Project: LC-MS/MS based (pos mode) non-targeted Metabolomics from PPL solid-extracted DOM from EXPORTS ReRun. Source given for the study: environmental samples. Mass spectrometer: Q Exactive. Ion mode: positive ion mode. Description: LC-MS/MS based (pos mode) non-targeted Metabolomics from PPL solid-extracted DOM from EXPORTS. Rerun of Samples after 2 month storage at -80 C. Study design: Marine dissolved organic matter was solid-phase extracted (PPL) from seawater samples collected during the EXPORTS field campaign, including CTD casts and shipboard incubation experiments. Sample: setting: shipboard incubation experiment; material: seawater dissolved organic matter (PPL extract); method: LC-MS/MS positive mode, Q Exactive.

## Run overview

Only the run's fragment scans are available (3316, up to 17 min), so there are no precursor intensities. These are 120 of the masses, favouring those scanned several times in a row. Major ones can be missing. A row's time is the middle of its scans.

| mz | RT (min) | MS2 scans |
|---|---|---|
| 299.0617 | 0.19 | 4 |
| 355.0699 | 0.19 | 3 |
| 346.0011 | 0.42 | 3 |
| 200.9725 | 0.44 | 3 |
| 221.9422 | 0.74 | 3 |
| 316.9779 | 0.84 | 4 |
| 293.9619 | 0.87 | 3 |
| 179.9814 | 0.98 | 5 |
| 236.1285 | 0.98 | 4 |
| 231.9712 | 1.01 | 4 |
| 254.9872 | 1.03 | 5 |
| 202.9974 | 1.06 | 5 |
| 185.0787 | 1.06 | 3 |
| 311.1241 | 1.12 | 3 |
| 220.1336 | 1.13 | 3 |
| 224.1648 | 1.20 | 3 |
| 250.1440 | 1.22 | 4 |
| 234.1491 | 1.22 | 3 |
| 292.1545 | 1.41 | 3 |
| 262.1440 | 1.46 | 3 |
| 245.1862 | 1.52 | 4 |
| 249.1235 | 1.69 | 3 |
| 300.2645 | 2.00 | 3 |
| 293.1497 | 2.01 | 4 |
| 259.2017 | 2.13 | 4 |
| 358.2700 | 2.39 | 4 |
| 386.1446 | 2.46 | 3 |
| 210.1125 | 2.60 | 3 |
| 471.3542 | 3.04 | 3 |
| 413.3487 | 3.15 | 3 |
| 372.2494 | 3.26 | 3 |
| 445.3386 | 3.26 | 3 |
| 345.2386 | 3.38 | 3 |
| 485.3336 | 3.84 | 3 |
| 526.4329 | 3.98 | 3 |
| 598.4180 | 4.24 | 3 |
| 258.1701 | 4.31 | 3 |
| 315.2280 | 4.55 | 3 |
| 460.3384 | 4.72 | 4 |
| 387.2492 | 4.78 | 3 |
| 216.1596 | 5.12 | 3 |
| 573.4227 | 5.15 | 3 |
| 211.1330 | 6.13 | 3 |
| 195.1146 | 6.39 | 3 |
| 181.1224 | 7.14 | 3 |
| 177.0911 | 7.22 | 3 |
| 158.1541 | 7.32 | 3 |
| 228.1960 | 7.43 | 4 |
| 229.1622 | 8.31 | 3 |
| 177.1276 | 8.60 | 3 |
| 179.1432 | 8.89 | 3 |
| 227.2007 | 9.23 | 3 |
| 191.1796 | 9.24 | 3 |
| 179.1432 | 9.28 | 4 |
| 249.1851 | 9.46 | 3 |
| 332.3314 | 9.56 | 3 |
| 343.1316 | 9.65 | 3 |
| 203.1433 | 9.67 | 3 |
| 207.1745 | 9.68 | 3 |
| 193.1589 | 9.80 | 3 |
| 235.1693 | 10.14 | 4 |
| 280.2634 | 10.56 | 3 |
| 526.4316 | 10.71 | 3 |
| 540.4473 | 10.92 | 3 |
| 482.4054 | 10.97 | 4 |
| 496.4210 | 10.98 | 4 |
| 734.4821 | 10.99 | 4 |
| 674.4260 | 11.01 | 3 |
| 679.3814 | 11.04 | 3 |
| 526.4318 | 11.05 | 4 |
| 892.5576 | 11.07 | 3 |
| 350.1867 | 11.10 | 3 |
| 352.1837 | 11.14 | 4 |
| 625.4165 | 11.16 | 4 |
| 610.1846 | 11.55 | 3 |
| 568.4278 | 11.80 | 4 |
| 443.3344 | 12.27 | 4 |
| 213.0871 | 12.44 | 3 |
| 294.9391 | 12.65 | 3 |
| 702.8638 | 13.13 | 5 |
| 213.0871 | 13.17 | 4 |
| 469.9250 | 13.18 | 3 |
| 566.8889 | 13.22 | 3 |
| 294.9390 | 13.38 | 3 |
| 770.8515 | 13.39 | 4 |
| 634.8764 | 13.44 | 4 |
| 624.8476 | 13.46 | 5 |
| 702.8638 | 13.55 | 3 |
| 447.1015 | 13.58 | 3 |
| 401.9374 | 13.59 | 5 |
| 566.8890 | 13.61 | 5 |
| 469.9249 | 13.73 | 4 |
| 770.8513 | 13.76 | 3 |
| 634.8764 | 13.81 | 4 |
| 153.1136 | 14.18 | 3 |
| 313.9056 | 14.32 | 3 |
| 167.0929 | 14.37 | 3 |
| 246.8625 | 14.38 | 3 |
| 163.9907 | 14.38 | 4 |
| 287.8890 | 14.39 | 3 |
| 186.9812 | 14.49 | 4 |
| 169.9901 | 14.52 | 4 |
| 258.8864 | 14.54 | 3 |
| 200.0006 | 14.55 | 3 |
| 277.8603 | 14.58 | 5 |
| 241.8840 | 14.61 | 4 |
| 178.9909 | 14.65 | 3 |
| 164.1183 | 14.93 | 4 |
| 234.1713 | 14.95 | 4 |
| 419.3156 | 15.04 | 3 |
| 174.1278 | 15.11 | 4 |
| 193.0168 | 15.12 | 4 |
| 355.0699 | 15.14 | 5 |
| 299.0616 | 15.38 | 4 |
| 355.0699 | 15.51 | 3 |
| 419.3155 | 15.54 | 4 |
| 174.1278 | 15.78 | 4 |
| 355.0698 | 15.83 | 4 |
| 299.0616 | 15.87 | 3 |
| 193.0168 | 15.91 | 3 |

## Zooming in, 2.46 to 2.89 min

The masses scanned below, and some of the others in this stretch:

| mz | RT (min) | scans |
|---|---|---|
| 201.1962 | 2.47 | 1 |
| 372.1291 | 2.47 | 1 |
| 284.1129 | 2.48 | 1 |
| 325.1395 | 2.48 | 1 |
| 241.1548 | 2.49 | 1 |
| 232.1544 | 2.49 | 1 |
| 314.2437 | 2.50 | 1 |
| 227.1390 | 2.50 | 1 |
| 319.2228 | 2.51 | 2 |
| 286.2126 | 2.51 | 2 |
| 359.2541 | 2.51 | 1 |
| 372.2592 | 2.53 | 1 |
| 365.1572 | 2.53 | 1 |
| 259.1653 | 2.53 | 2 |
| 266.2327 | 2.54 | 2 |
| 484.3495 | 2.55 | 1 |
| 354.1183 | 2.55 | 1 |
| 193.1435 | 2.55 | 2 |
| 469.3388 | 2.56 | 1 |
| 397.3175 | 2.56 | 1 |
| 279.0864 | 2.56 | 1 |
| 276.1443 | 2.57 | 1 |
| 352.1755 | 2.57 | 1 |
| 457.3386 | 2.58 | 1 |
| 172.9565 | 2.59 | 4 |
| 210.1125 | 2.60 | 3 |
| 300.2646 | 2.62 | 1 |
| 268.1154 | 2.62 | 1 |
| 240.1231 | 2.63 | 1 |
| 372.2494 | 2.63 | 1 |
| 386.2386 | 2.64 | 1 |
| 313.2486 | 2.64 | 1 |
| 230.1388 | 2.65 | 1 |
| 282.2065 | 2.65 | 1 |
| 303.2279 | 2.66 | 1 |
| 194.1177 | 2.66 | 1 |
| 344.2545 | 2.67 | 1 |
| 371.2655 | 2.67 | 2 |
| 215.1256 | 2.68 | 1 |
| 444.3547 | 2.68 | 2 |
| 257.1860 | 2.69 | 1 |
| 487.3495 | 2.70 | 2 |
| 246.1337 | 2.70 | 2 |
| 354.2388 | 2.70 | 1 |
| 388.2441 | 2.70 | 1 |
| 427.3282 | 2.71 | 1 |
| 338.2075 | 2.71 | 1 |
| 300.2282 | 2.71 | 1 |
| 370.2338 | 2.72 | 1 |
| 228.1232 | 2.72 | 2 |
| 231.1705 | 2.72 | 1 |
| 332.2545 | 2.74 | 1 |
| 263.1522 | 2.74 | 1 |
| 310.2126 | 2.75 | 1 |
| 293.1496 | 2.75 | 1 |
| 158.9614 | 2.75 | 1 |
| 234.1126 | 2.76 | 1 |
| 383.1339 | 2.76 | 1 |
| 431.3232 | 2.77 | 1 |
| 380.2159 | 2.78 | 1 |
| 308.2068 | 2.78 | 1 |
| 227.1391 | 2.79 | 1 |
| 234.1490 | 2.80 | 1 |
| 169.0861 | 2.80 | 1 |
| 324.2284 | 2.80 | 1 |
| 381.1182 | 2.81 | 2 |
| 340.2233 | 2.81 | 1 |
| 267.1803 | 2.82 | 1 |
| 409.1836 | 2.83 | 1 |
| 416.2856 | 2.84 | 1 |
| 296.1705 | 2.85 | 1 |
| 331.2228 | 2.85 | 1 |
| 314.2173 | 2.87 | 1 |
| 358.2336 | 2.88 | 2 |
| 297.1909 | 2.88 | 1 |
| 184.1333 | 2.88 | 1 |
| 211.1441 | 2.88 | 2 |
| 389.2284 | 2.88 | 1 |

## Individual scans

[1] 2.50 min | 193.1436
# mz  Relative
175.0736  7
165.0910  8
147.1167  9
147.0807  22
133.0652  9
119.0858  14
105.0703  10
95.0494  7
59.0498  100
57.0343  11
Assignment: C9H21O4+; most likely C9H20O4 as [M+H]+. No structure assigned. Likely class: Organooxygen compounds.
Assigned peaks:
  m/z 57.0343 C3H5O+
  m/z 59.0498 C3H7O+ (loss of C6H14O3)
  m/z 95.0494 C6H7O+
  m/z 105.0703 C8H9+
Possible structures for C9H20O4 [M+H]+ (probability):
  0.33 2-[2-(2-hydroxypropoxy)propoxy]propan-1-ol, CC(O)COC(C)COC(C)CO
  0.07 3-[3-(3-hydroxypropoxy)propoxy]propan-1-ol, OCCCOCCCOCCCO
  0.60 none of these

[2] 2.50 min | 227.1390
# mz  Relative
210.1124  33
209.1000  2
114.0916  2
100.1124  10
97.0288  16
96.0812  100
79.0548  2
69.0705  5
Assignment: Ion formula C11H19N2O3+; adduct and structure open.
Assigned peaks:
  m/z 69.0705 C5H9+ (loss of C6H10N2O3)
  m/z 96.0812 C6H10N+ (loss of C5H9NO3)
  m/z 97.0288 C5H5O2+ (loss of C6H14N2O)
  m/z 100.1124 C6H14N+ (loss of C5H5NO3)
  m/z 210.1124 C11H16NO3+ (loss of NH3)

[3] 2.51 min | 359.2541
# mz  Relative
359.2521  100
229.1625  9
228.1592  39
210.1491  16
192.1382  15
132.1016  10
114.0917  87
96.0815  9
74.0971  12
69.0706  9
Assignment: Small ions: 114.0917 C6H12NO+, 96.0815 C6H10N+, 74.0971 C4H12N+, 69.0706 C5H9+. Formula: undetermined. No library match.

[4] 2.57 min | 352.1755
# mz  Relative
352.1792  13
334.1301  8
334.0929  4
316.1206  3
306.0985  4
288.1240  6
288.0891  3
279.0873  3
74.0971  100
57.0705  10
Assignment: Tentative formulas, best first: C18H26NO6+, score 0.63. If C18H26NO6+: fragments: 288.1240 C16H18NO4+, 57.0705 C4H9+. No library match.

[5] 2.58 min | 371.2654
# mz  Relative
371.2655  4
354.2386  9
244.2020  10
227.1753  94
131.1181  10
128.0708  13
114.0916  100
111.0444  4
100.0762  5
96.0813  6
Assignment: C18H35N4O4+; most likely C18H34N4O4 as [M+H]+. No structure assigned.
Assigned peaks:
  m/z 96.0813 C6H10N+
  m/z 100.0762 C5H10NO+
  m/z 114.0916 C6H12NO+
  m/z 128.0708 C6H10NO2+
  m/z 131.1181 C6H15N2O+
  m/z 227.1753 C12H23N2O2+ (loss of C6H12N2O2)
  m/z 244.2020 C12H26N3O2+ (loss of C6H9NO2)
  m/z 371.2655 precursor
Possible structures for C18H34N4O4 [M+H]+ (probability):
  0.22 NC(=O)CCCCCNC(=O)CCCCCNC(=O)CCCCC(N)=O (in silico)
  0.78 none of these

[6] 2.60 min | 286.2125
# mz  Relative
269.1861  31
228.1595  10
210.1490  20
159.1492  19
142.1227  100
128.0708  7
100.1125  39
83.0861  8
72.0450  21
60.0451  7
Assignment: C14H28N3O3+; most likely C14H27N3O3 as [M+H]+. No structure assigned.
Assigned peaks:
  m/z 60.0451 C2H6NO+
  m/z 72.0450 C3H6NO+
  m/z 83.0861 C6H11+
  m/z 100.1125 C6H14N+ (loss of C8H14N2O3)
  m/z 128.0708 C6H10NO2+ (loss of C8H18N2O)
  m/z 142.1227 C8H16NO+ (loss of C6H12N2O2)
  m/z 159.1492 C8H19N2O+ (loss of C6H9NO2)
  m/z 210.1490 C12H20NO2+ (loss of C2H8N2O)
  m/z 228.1595 C12H22NO3+ (loss of C2H6N2)
  m/z 269.1861 C14H25N2O3+ (loss of NH3)
Possible structures for C14H27N3O3 [M+H]+ (probability):
  0.19 CC(=O)NCCCCCCNC(=O)CCCCC(N)=O (in silico)
  0.81 none of these

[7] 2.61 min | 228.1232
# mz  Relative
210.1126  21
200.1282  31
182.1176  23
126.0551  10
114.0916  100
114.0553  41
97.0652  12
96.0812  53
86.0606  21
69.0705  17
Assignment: Ion formula C11H18NO4+; adduct and structure open. Likely class: Fatty Acyls.
Assigned peaks:
  m/z 69.0705 C5H9+ (loss of C6H9NO4)
  m/z 86.0606 C4H8NO+ (loss of C7H10O3)
  m/z 96.0812 C6H10N+ (loss of C5H8O4)
  m/z 97.0652 C6H9O+ (loss of C5H9NO3)
  m/z 114.0553 C5H8NO2+ (loss of C6H10O2)
  m/z 114.0916 C6H12NO+ (loss of C5H6O3)
  m/z 126.0551 C6H8NO2+ (loss of C5H10O2)
  m/z 182.1176 C10H16NO2+ (loss of CH2O2)
  m/z 200.1282 C10H18NO3+ (loss of CO)
  m/z 210.1126 C11H16NO3+ (loss of H2O)

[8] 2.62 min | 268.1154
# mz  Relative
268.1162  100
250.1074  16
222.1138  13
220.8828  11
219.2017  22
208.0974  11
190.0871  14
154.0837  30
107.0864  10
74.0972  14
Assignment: C11H19NNaO5+; most likely C11H19NO5 as [M+Na]+. No structure assigned. This scan alone may not settle the call.
Assigned peaks:
  m/z 74.0972 C4H12N+ (loss of C7H7NaO5)
  m/z 107.0864 C8H11+ (loss of C3H8NNaO5)
  m/z 154.0837 C6H13NNaO2+ (loss of C5H6O3)
  m/z 190.0871 C11H12NO2+
  m/z 208.0974 C11H14NO3+
  m/z 268.1162 precursor

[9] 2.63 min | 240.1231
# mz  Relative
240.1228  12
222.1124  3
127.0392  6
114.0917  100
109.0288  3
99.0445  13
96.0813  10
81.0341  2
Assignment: Ion formula C12H18NO4+; adduct and structure open.
Assigned peaks:
  m/z 96.0813 C6H10N+ (loss of C6H8O4)
  m/z 99.0445 C5H7O2+ (loss of C7H11NO2)
  m/z 114.0917 C6H12NO+ (loss of C6H6O3)
  m/z 127.0392 C6H7O3+ (loss of C6H11NO)
  m/z 240.1228 precursor

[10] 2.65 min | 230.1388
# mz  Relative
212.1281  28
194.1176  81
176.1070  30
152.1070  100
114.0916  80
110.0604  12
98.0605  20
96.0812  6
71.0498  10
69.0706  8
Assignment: C11H20NO4+; most likely C11H19NO4 as [M+H]+. No structure assigned.
Assigned peaks:
  m/z 69.0706 C5H9+ (loss of C6H11NO4)
  m/z 71.0498 C4H7O+ (loss of C7H13NO3)
  m/z 96.0812 C6H10N+ (loss of C5H10O4)
  m/z 98.0605 C5H8NO+ (loss of C6H12O3)
  m/z 110.0604 C6H8NO+ (loss of C5H12O3)
  m/z 114.0916 C6H12NO+ (loss of C5H8O3)
  m/z 152.1070 C9H14NO+ (loss of C2H6O3)
  m/z 176.1070 C11H14NO+ (loss of 3 H2O)
  m/z 194.1176 C11H16NO2+ (loss of 2 H2O)
  m/z 212.1281 C11H18NO3+ (loss of H2O)

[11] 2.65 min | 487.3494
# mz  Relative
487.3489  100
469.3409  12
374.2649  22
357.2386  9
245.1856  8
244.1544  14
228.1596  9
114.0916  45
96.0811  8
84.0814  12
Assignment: C24H47N4O6+; most likely C24H46N4O6 as [M+H]+. No structure assigned.
Assigned peaks:
  m/z 84.0814 C5H10N+
  m/z 96.0811 C6H10N+
  m/z 114.0916 C6H12NO+
  m/z 228.1596 C12H22NO3+
  m/z 244.1544 C12H22NO4+
  m/z 357.2386 C18H33N2O5+ (loss of C6H14N2O)
  m/z 469.3409 C24H45N4O5+ (loss of H2O)
  m/z 487.3489 precursor

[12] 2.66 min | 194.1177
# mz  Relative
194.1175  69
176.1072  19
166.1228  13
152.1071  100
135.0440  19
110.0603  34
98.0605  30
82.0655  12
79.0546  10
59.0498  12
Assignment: Ion formula C11H16NO2+; adduct and structure open. Possibly formed in the source.
Assigned peaks:
  m/z 59.0498 C3H7O+ (loss of C8H9NO)
  m/z 79.0546 C6H7+ (loss of C5H9NO2)
  m/z 82.0655 C5H8N+ (loss of C6H8O2)
  m/z 98.0605 C5H8NO+ (loss of C6H8O)
  m/z 110.0603 C6H8NO+ (loss of C5H8O)
  m/z 135.0440 C8H7O2+ (loss of C3H9N)
  m/z 152.1071 C9H14NO+ (loss of C2H2O)
  m/z 166.1228 C10H16NO+ (loss of CO)
  m/z 176.1072 C11H14NO+ (loss of H2O)
  m/z 194.1175 precursor

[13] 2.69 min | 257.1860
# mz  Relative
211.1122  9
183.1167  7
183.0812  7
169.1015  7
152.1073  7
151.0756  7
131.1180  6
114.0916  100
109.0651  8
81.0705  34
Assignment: Ion formula C13H25N2O3+; adduct and structure open.
Assigned peaks:
  m/z 81.0705 C6H9+ (loss of C7H16N2O3)
  m/z 109.0651 C7H9O+ (loss of C6H16N2O2)
  m/z 114.0916 C6H12NO+ (loss of C7H13NO2)
  m/z 131.1180 C6H15N2O+ (loss of C7H10O2)
  m/z 152.1073 C9H14NO+ (loss of C4H11NO2)

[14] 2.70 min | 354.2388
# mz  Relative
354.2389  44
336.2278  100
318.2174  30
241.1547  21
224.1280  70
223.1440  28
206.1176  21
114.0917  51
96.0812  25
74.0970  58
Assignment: Appears at about the same time as scan 5, and the two masses fit one molecule, C18H34N4O4, as [M+H]+ there and [M+H-NH3]+ here. So this ion is probably C18H32N3O4+.
Assigned peaks:
  m/z 74.0970 C4H12N+
  m/z 96.0812 C6H10N+
  m/z 114.0917 C6H12NO+
  m/z 206.1176 C12H16NO2+ (loss of C6H16N2O2)
  m/z 223.1440 C12H19N2O2+ (loss of C6H13NO2)
  m/z 224.1280 C12H18NO3+ (loss of C6H14N2O)
  m/z 241.1547 C12H21N2O3+ (loss of C6H11NO)
  m/z 354.2389 precursor

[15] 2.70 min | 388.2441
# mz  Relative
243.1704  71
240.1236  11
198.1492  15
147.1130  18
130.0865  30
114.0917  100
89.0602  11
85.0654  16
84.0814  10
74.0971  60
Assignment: C18H34N3O6+; most likely C18H33N3O6 as [M+H]+. No structure assigned.
Assigned peaks:
  m/z 74.0971 C4H12N+
  m/z 84.0814 C5H10N+
  m/z 85.0654 C5H9O+
  m/z 89.0602 C4H9O2+
  m/z 114.0917 C6H12NO+
  m/z 130.0865 C6H12NO2+
  m/z 147.1130 C6H15N2O2+
  m/z 198.1492 C11H20NO2+ (loss of C7H14N2O4)
  m/z 240.1236 C12H18NO4+ (loss of C6H16N2O2)
  m/z 243.1704 C12H23N2O3+ (loss of C6H11NO3)

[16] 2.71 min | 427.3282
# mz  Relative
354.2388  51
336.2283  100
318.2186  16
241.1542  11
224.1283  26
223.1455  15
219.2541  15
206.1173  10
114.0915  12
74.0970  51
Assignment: Tentative composition C22H43N4O4+. This ion alone may not settle the call.
Assigned peaks:
  m/z 74.0970 C4H12N+
  m/z 114.0915 C6H12NO+
  m/z 223.1455 C12H19N2O2+
  m/z 224.1283 C12H18NO3+
  m/z 354.2388 C18H32N3O4+ (loss of C4H11N)

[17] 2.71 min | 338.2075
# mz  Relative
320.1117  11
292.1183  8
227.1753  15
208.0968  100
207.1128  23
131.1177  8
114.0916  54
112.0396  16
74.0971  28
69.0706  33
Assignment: C17H28N3O4+; most likely C17H27N3O4 as [M+H]+. No structure assigned.
Assigned peaks:
  m/z 69.0706 C5H9+
  m/z 74.0971 C4H12N+
  m/z 112.0396 C5H6NO2+
  m/z 114.0916 C6H12NO+
  m/z 131.1177 C6H15N2O+
  m/z 207.1128 C11H15N2O2+ (loss of C6H13NO2)
  m/z 208.0968 C11H14NO3+ (loss of C6H14N2O)
  m/z 227.1753 C12H23N2O2+ (loss of C5H5NO2)

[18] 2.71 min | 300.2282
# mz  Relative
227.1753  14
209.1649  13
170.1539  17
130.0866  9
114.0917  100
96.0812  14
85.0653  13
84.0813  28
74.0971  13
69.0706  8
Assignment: Tentative composition C15H30N3O3+.
Assigned peaks:
  m/z 69.0706 C5H9+
  m/z 74.0971 C4H12N+
  m/z 84.0813 C5H10N+
  m/z 85.0653 C5H9O+
  m/z 96.0812 C6H10N+
  m/z 114.0917 C6H12NO+ (loss of C9H18N2O2)
  m/z 130.0866 C6H12NO2+ (loss of C9H18N2O)
  m/z 170.1539 C10H20NO+ (loss of C5H10N2O2)
  m/z 209.1649 C12H21N2O+ (loss of C3H9NO2)
  m/z 227.1753 C12H23N2O2+ (loss of C3H7NO)

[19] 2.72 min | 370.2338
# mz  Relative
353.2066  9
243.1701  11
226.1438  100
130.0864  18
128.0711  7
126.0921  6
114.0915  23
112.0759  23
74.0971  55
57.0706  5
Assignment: Appears at about the same time as scan 15, and the two masses fit one molecule, C18H33N3O6, as [M+H]+ there and [M+H-H2O]+ here. That would make the ion C18H32N3O5+.
Assigned peaks:
  m/z 57.0706 C4H9+
  m/z 74.0971 C4H12N+
  m/z 112.0759 C6H10NO+
  m/z 114.0915 C6H12NO+
  m/z 126.0921 C7H12NO+
  m/z 128.0711 C6H10NO2+
  m/z 130.0864 C6H12NO2+
  m/z 226.1438 C12H20NO3+ (loss of C6H12N2O2)
  m/z 243.1701 C12H23N2O3+ (loss of C6H9NO2)

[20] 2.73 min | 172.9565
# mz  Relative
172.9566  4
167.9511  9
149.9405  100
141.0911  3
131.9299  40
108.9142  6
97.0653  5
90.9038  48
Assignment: Likely inorganic or metal-containing ion.

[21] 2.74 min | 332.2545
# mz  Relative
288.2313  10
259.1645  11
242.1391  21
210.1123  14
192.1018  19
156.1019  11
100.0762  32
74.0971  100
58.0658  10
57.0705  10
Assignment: Small ions: 156.1019 C8H14NO2+, 100.0762 C5H10NO+, 74.0971 C4H12N+, 58.0658 C3H8N+, 57.0705 C4H9+. Tentative formulas, best first: C16H34N3O4+, score 0.22. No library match.

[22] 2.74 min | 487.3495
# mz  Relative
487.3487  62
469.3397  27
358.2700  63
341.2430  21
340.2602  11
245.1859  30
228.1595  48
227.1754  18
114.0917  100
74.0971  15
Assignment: C24H47N4O6+; most likely C24H46N4O6 as [M+H]+. No structure assigned.
Assigned peaks:
  m/z 74.0971 C4H12N+
  m/z 114.0917 C6H12NO+
  m/z 227.1754 C12H23N2O2+
  m/z 228.1595 C12H22NO3+
  m/z 245.1859 C12H25N2O3+
  m/z 340.2602 C18H34N3O3+ (loss of C6H13NO3)
  m/z 469.3397 C24H45N4O5+ (loss of H2O)
  m/z 487.3487 precursor

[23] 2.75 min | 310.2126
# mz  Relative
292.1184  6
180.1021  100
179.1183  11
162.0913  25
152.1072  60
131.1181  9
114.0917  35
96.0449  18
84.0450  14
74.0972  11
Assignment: Ion formula C16H28N3O3+; adduct and structure open.
Assigned peaks:
  m/z 74.0972 C4H12N+
  m/z 84.0450 C4H6NO+
  m/z 96.0449 C5H6NO+
  m/z 114.0917 C6H12NO+ (loss of C10H16N2O2)
  m/z 131.1181 C6H15N2O+ (loss of C10H13NO2)
  m/z 152.1072 C9H14NO+ (loss of C7H14N2O2)
  m/z 162.0913 C10H12NO+ (loss of C6H16N2O2)
  m/z 179.1183 C10H15N2O+ (loss of C6H13NO2)
  m/z 180.1021 C10H14NO2+ (loss of C6H14N2O)

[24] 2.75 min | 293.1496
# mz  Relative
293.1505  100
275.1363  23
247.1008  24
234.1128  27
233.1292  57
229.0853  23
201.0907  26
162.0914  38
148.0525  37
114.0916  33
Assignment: C15H21N2O4+; most likely C15H20N2O4 as [M+H]+. No structure assigned.
Assigned peaks:
  m/z 114.0916 C6H12NO+ (loss of C9H9NO3)
  m/z 148.0525 C9H8O2+•
  m/z 162.0914 C10H12NO+ (loss of C5H9NO3)
  m/z 201.0907 C13H13O2+ (loss of C2H8N2O2)
  m/z 233.1292 C13H17N2O2+ (loss of C2H4O2)
  m/z 234.1128 C13H16NO3+ (loss of C2H5NO)
  m/z 293.1505 precursor

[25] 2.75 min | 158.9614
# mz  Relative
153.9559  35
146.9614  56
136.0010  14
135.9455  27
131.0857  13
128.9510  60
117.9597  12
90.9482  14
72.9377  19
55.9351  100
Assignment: Likely salt cluster ion.

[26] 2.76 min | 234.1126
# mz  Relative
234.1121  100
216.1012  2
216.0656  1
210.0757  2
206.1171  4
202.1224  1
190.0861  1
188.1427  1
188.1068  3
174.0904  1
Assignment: Ion formula C13H16NO3+; adduct and structure open. This scan alone may not settle the call.

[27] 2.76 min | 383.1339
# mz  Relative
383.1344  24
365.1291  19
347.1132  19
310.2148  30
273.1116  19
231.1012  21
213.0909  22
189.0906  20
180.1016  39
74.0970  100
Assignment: Tentative composition C18H23O9+. This scan alone may not settle the call.

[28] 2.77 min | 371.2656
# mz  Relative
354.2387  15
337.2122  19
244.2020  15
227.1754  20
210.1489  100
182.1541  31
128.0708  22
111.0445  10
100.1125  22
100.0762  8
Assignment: [M+H]+ of C18H34N4O4, probably N'-[6-[(6-amino-6-oxohexanoyl)amino]hexyl]hexanediamide, NC(=O)CCCCC(=O)NCCCCCCNC(=O)CCCCC(N)=O.
Assigned peaks:
  m/z 100.0762 C5H10NO+
  m/z 100.1125 C6H14N+
  m/z 111.0445 C6H7O2+
  m/z 128.0708 C6H10NO2+
  m/z 182.1541 C11H20NO+ (loss of C7H15N3O3)
  m/z 210.1489 C12H20NO2+ (loss of C6H15N3O2)
  m/z 227.1754 C12H23N2O2+ (loss of C6H12N2O2)
  m/z 244.2020 C12H26N3O2+ (loss of C6H9NO2)
Possible structures for C18H34N4O4 [M+H]+ (probability):
  0.76 N'-[6-[(6-amino-6-oxohexanoyl)amino]hexyl]hexanediamide, NC(=O)CCCCC(=O)NCCCCCCNC(=O)CCCCC(N)=O
  0.24 none of these

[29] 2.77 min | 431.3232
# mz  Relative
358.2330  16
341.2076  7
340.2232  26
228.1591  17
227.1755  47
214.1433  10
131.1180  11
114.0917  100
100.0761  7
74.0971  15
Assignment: Small ions: 131.1180 C6H15N2O+, 114.0917 C6H12NO+, 100.0761 C5H10NO+, 74.0971 C4H12N+. Formula: undetermined. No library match.

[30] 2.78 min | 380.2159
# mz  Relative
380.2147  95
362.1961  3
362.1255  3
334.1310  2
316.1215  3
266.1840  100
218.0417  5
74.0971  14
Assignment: C17H31N3NaO5+; most likely C17H31N3O5 as [M+Na]+. No structure assigned. This ion alone may not settle the call.
Assigned peaks:
  m/z 74.0971 C4H12N+
  m/z 266.1840 C12H25N3NaO2+ (loss of C5H6O3)
  m/z 380.2147 precursor

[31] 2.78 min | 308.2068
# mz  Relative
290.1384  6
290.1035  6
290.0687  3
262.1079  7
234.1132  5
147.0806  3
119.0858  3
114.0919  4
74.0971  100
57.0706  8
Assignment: Ion formula C14H30NO6+; adduct and structure open. This ion alone may not settle the call.
Assigned peaks:
  m/z 57.0706 C4H9+
  m/z 74.0971 C4H12N+

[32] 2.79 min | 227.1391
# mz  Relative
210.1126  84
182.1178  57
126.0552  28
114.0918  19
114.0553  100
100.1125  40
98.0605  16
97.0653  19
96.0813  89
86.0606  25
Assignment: Ion formula C11H19N2O3+; adduct and structure open.
Assigned peaks:
  m/z 86.0606 C4H8NO+ (loss of C7H11NO2)
  m/z 96.0813 C6H10N+ (loss of C5H9NO3)
  m/z 97.0653 C6H9O+ (loss of C5H10N2O2)
  m/z 98.0605 C5H8NO+ (loss of C6H11NO2)
  m/z 100.1125 C6H14N+ (loss of C5H5NO3)
  m/z 114.0553 C5H8NO2+ (loss of C6H11NO)
  m/z 114.0918 C6H12NO+ (loss of C5H7NO2)
  m/z 126.0552 C6H8NO2+ (loss of C5H11NO)
  m/z 182.1178 C10H16NO2+ (loss of CH3NO)
  m/z 210.1126 C11H16NO3+ (loss of NH3)

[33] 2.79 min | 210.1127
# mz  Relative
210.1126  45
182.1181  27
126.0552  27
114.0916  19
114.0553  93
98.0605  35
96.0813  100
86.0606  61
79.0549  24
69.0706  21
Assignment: Ion formula C11H16NO3+; adduct and structure open.
Assigned peaks:
  m/z 69.0706 C5H9+ (loss of C6H7NO3)
  m/z 79.0549 C6H7+ (loss of C5H9NO3)
  m/z 86.0606 C4H8NO+ (loss of C7H8O2)
  m/z 96.0813 C6H10N+ (loss of C5H6O3)
  m/z 98.0605 C5H8NO+ (loss of C6H8O2)
  m/z 114.0553 C5H8NO2+ (loss of C6H8O)
  m/z 114.0916 C6H12NO+ (loss of C5H4O2)
  m/z 126.0552 C6H8NO2+ (loss of C5H8O)
  m/z 182.1181 C10H16NO2+ (loss of CO)
  m/z 210.1126 precursor

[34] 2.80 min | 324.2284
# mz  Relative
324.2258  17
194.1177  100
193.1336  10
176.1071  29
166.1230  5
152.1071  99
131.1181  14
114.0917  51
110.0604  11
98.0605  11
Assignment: C17H30N3O3+; most likely C17H29N3O3 as [M+H]+. No structure assigned.
Assigned peaks:
  m/z 98.0605 C5H8NO+
  m/z 110.0604 C6H8NO+
  m/z 114.0917 C6H12NO+
  m/z 131.1181 C6H15N2O+ (loss of C11H15NO2)
  m/z 152.1071 C9H14NO+ (loss of C8H16N2O2)
  m/z 166.1230 C10H16NO+ (loss of C7H14N2O2)
  m/z 176.1071 C11H14NO+ (loss of C6H16N2O2)
  m/z 193.1336 C11H17N2O+ (loss of C6H13NO2)
  m/z 194.1177 C11H16NO2+ (loss of C6H14N2O)
  m/z 324.2258 precursor

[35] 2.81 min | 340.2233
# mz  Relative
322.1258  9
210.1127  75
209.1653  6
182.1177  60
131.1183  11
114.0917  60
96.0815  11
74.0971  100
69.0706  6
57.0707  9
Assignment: C17H30N3O4+; most likely C17H29N3O4 as [M+H]+. No structure assigned.
Assigned peaks:
  m/z 57.0707 C4H9+
  m/z 69.0706 C5H9+
  m/z 74.0971 C4H12N+
  m/z 96.0815 C6H10N+
  m/z 114.0917 C6H12NO+
  m/z 131.1183 C6H15N2O+
  m/z 182.1177 C10H16NO2+ (loss of C7H14N2O2)
  m/z 209.1653 C12H21N2O+ (loss of C5H9NO3)
  m/z 210.1127 C11H16NO3+ (loss of C6H14N2O)

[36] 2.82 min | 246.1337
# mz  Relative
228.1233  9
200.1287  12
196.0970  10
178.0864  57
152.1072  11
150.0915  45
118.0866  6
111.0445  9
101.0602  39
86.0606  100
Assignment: Elutes with scan 8, and together they fit one molecule, C11H19NO5, as [M+Na]+ there and [M+H]+ here. The ion is then C11H20NO5+.
Assigned peaks:
  m/z 86.0606 C4H8NO+ (loss of C7H12O4)
  m/z 101.0602 C5H9O2+ (loss of C6H11NO3)
  m/z 111.0445 C6H7O2+ (loss of C5H13NO3)
  m/z 118.0866 C5H12NO2+ (loss of C6H8O3)
  m/z 150.0915 C9H12NO+
  m/z 152.1072 C9H14NO+ (loss of C2H6O4)
  m/z 178.0864 C10H12NO2+
  m/z 196.0970 C10H14NO3+
  m/z 200.1287 C10H18NO3+ (loss of CH2O2)
  m/z 228.1233 C11H18NO4+ (loss of H2O)
Possible structures for C11H19NO5 [M+H]+ (probability):
  0.17 6-[(4-methoxy-4-oxobutyl)amino]-6-oxohexanoic acid, COC(=O)CCCNC(=O)CCCCC(=O)O
  0.83 none of these

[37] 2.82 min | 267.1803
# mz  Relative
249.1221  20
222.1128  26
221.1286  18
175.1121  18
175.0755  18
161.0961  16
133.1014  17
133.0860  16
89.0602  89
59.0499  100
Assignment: C12H27O6+; most likely C12H26O6 as [M+H]+. No structure assigned.
Assigned peaks:
  m/z 59.0499 C3H7O+
  m/z 89.0602 C4H9O2+ (loss of C8H18O4)
  m/z 133.0860 C6H13O3+ (loss of C6H14O3)
  m/z 133.1014 C10H13+

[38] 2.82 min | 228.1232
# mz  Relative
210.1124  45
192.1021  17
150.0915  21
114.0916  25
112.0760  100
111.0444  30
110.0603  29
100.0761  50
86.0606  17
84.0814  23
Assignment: Ion formula C11H18NO4+; adduct and structure open.
Assigned peaks:
  m/z 84.0814 C5H10N+ (loss of C6H8O4)
  m/z 86.0606 C4H8NO+ (loss of C7H10O3)
  m/z 100.0761 C5H10NO+ (loss of C6H8O3)
  m/z 110.0603 C6H8NO+ (loss of C5H10O3)
  m/z 111.0444 C6H7O2+ (loss of C5H11NO2)
  m/z 112.0760 C6H10NO+ (loss of C5H8O3)
  m/z 114.0916 C6H12NO+ (loss of C5H6O3)
  m/z 150.0915 C9H12NO+ (loss of C2H6O3)
  m/z 192.1021 C11H14NO2+ (loss of 2 H2O)
  m/z 210.1124 C11H16NO3+ (loss of H2O)

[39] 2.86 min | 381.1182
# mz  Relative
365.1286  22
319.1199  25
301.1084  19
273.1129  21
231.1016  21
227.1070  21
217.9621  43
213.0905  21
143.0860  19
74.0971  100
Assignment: Tentative composition C18H21O9+.
Assigned peaks:
  m/z 143.0860 C11H11+
  m/z 227.1070 C15H15O2+ (loss of C3H6O7)
  m/z 231.1016 C14H15O3+ (loss of C4H6O6)
  m/z 273.1129 C16H17O4+ (loss of C2H4O5)
  m/z 301.1084 C17H17O5+ (loss of CH4O4)

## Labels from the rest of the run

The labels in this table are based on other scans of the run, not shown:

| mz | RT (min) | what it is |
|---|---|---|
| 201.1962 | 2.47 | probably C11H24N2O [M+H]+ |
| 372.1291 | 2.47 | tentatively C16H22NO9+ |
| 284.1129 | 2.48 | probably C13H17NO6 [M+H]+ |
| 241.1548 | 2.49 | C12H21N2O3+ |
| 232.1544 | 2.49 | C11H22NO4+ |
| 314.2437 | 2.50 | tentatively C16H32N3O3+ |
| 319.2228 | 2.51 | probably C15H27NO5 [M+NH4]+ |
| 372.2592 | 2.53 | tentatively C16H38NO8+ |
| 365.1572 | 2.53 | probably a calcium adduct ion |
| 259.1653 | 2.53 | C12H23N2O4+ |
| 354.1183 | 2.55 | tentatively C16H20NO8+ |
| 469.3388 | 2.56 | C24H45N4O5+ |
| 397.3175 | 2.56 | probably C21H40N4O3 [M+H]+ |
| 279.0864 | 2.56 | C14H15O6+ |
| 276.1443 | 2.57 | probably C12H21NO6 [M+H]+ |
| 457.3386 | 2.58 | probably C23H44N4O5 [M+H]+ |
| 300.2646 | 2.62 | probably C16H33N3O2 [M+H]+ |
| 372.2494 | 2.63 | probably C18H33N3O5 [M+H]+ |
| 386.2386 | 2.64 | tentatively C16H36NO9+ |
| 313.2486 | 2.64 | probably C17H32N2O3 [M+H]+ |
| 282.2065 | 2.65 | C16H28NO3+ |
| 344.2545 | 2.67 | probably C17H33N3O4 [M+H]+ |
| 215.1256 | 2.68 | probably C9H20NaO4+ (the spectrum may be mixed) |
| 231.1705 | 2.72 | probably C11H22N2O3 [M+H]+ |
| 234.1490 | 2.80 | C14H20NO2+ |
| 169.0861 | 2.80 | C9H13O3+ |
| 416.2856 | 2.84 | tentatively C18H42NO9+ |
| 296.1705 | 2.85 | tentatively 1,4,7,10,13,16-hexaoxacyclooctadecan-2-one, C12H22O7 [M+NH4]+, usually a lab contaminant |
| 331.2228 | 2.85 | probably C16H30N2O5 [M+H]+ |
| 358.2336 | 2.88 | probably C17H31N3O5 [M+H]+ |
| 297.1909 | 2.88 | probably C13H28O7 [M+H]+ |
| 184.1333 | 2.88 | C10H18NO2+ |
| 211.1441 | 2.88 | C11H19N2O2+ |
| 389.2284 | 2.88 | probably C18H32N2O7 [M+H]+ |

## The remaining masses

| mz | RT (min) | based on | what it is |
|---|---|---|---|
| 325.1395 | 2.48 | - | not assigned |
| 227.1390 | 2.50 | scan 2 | C11H19N2O3+ |
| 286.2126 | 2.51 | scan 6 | probably C14H27N3O3 [M+H]+ |
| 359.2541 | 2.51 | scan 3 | not assigned |
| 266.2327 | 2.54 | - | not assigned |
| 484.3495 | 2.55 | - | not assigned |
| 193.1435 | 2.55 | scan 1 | probably C9H20O4 [M+H]+ |
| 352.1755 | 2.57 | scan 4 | not assigned |
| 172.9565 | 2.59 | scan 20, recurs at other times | probably an inorganic or metal-containing ion (perhaps background, or a peak's tail) |
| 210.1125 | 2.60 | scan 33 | C11H16NO3+ |
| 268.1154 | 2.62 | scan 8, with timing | probably [M+Na]+ of the molecule that gives 246.1337 (C11H19NO5) |
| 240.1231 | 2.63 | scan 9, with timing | probably [M+H-2H2O]+ of the molecule that gives 276.1443 (C12H21NO6) |
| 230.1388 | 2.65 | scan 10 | probably C11H19NO4 [M+H]+ |
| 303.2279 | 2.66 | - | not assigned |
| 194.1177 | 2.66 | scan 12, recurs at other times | C11H16NO2+ (perhaps background, or a peak's tail) |
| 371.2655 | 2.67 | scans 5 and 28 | likely N'-[6-[(6-amino-6-oxohexanoyl)amino]hexyl]hexanediamide, C18H34N4O4 [M+H]+, usually a lab contaminant |
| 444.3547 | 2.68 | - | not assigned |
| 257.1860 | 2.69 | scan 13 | C13H25N2O3+ |
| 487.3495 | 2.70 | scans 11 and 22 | probably C24H46N4O6 [M+H]+ |
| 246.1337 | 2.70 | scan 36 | probably C11H19NO5 [M+H]+ |
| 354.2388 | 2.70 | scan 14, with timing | probably [M+H-NH3]+ of the molecule that gives 371.2655 (C18H34N4O4), usually a lab contaminant |
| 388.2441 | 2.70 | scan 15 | probably C18H33N3O6 [M+H]+ |
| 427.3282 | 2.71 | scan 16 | tentatively C22H43N4O4+ |
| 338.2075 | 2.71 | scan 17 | probably C17H27N3O4 [M+H]+ |
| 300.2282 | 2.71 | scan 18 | tentatively C15H30N3O3+ |
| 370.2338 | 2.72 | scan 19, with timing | probably [M+H-H2O]+ of the molecule that gives 388.2441 (C18H33N3O6) |
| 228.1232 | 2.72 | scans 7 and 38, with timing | probably [M+H-H2O]+ of the molecule that gives 246.1337 (C11H19NO5) |
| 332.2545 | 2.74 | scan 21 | not assigned |
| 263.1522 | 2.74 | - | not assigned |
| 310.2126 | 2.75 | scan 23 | C16H28N3O3+ |
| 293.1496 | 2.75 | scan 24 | probably C15H20N2O4 [M+H]+ |
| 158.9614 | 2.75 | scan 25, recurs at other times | probably a salt cluster ion (perhaps background, or a peak's tail) |
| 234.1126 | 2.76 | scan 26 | probably C13H16NO3+ |
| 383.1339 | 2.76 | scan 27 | tentatively C18H23O9+ |
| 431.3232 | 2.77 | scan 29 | not assigned |
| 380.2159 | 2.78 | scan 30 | probably C17H31N3O5 [M+Na]+ |
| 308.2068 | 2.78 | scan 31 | probably C14H30NO6+ |
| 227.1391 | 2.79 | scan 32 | C11H19N2O3+ |
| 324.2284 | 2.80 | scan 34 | probably C17H29N3O3 [M+H]+ |
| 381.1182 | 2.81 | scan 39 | tentatively C18H21O9+ |
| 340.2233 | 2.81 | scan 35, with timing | probably [M+H-H2O]+ of the molecule that gives 358.2336 (C17H31N3O5) |
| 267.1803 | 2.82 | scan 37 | probably C12H26O6 [M+H]+ |
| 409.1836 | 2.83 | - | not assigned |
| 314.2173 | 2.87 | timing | probably [M+NH4]+ of the molecule that gives 297.1909 (C13H28O7) |

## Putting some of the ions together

- At 2.57 min, 2 masses probably come from one molecule, C12H21NO6: 276.1443 [M+H]+ and 240.1231 [M+H-2H2O]+.
- At 2.67 min, 2 masses probably come from one molecule, likely N'-[6-[(6-amino-6-oxohexanoyl)amino]hexyl]hexanediamide (C18H34N4O4), usually a lab contaminant: 371.2655 [M+H]+ and 354.2388 [M+H-NH3]+.
- At 2.70 min, 3 masses probably come from one molecule, C11H19NO5: 246.1337 [M+H]+, 268.1154 [M+Na]+ and 228.1232 [M+H-H2O]+.
- At 2.70 min, 2 masses probably come from one molecule, C18H33N3O6: 388.2441 [M+H]+ and 370.2338 [M+H-H2O]+.
- At 2.88 min, 2 masses probably come from one molecule, C17H31N3O5: 358.2336 [M+H]+ and 340.2233 [M+H-H2O]+.
- At 2.88 min, 2 masses probably come from one molecule, C13H28O7: 297.1909 [M+H]+ and 314.2173 [M+NH4]+.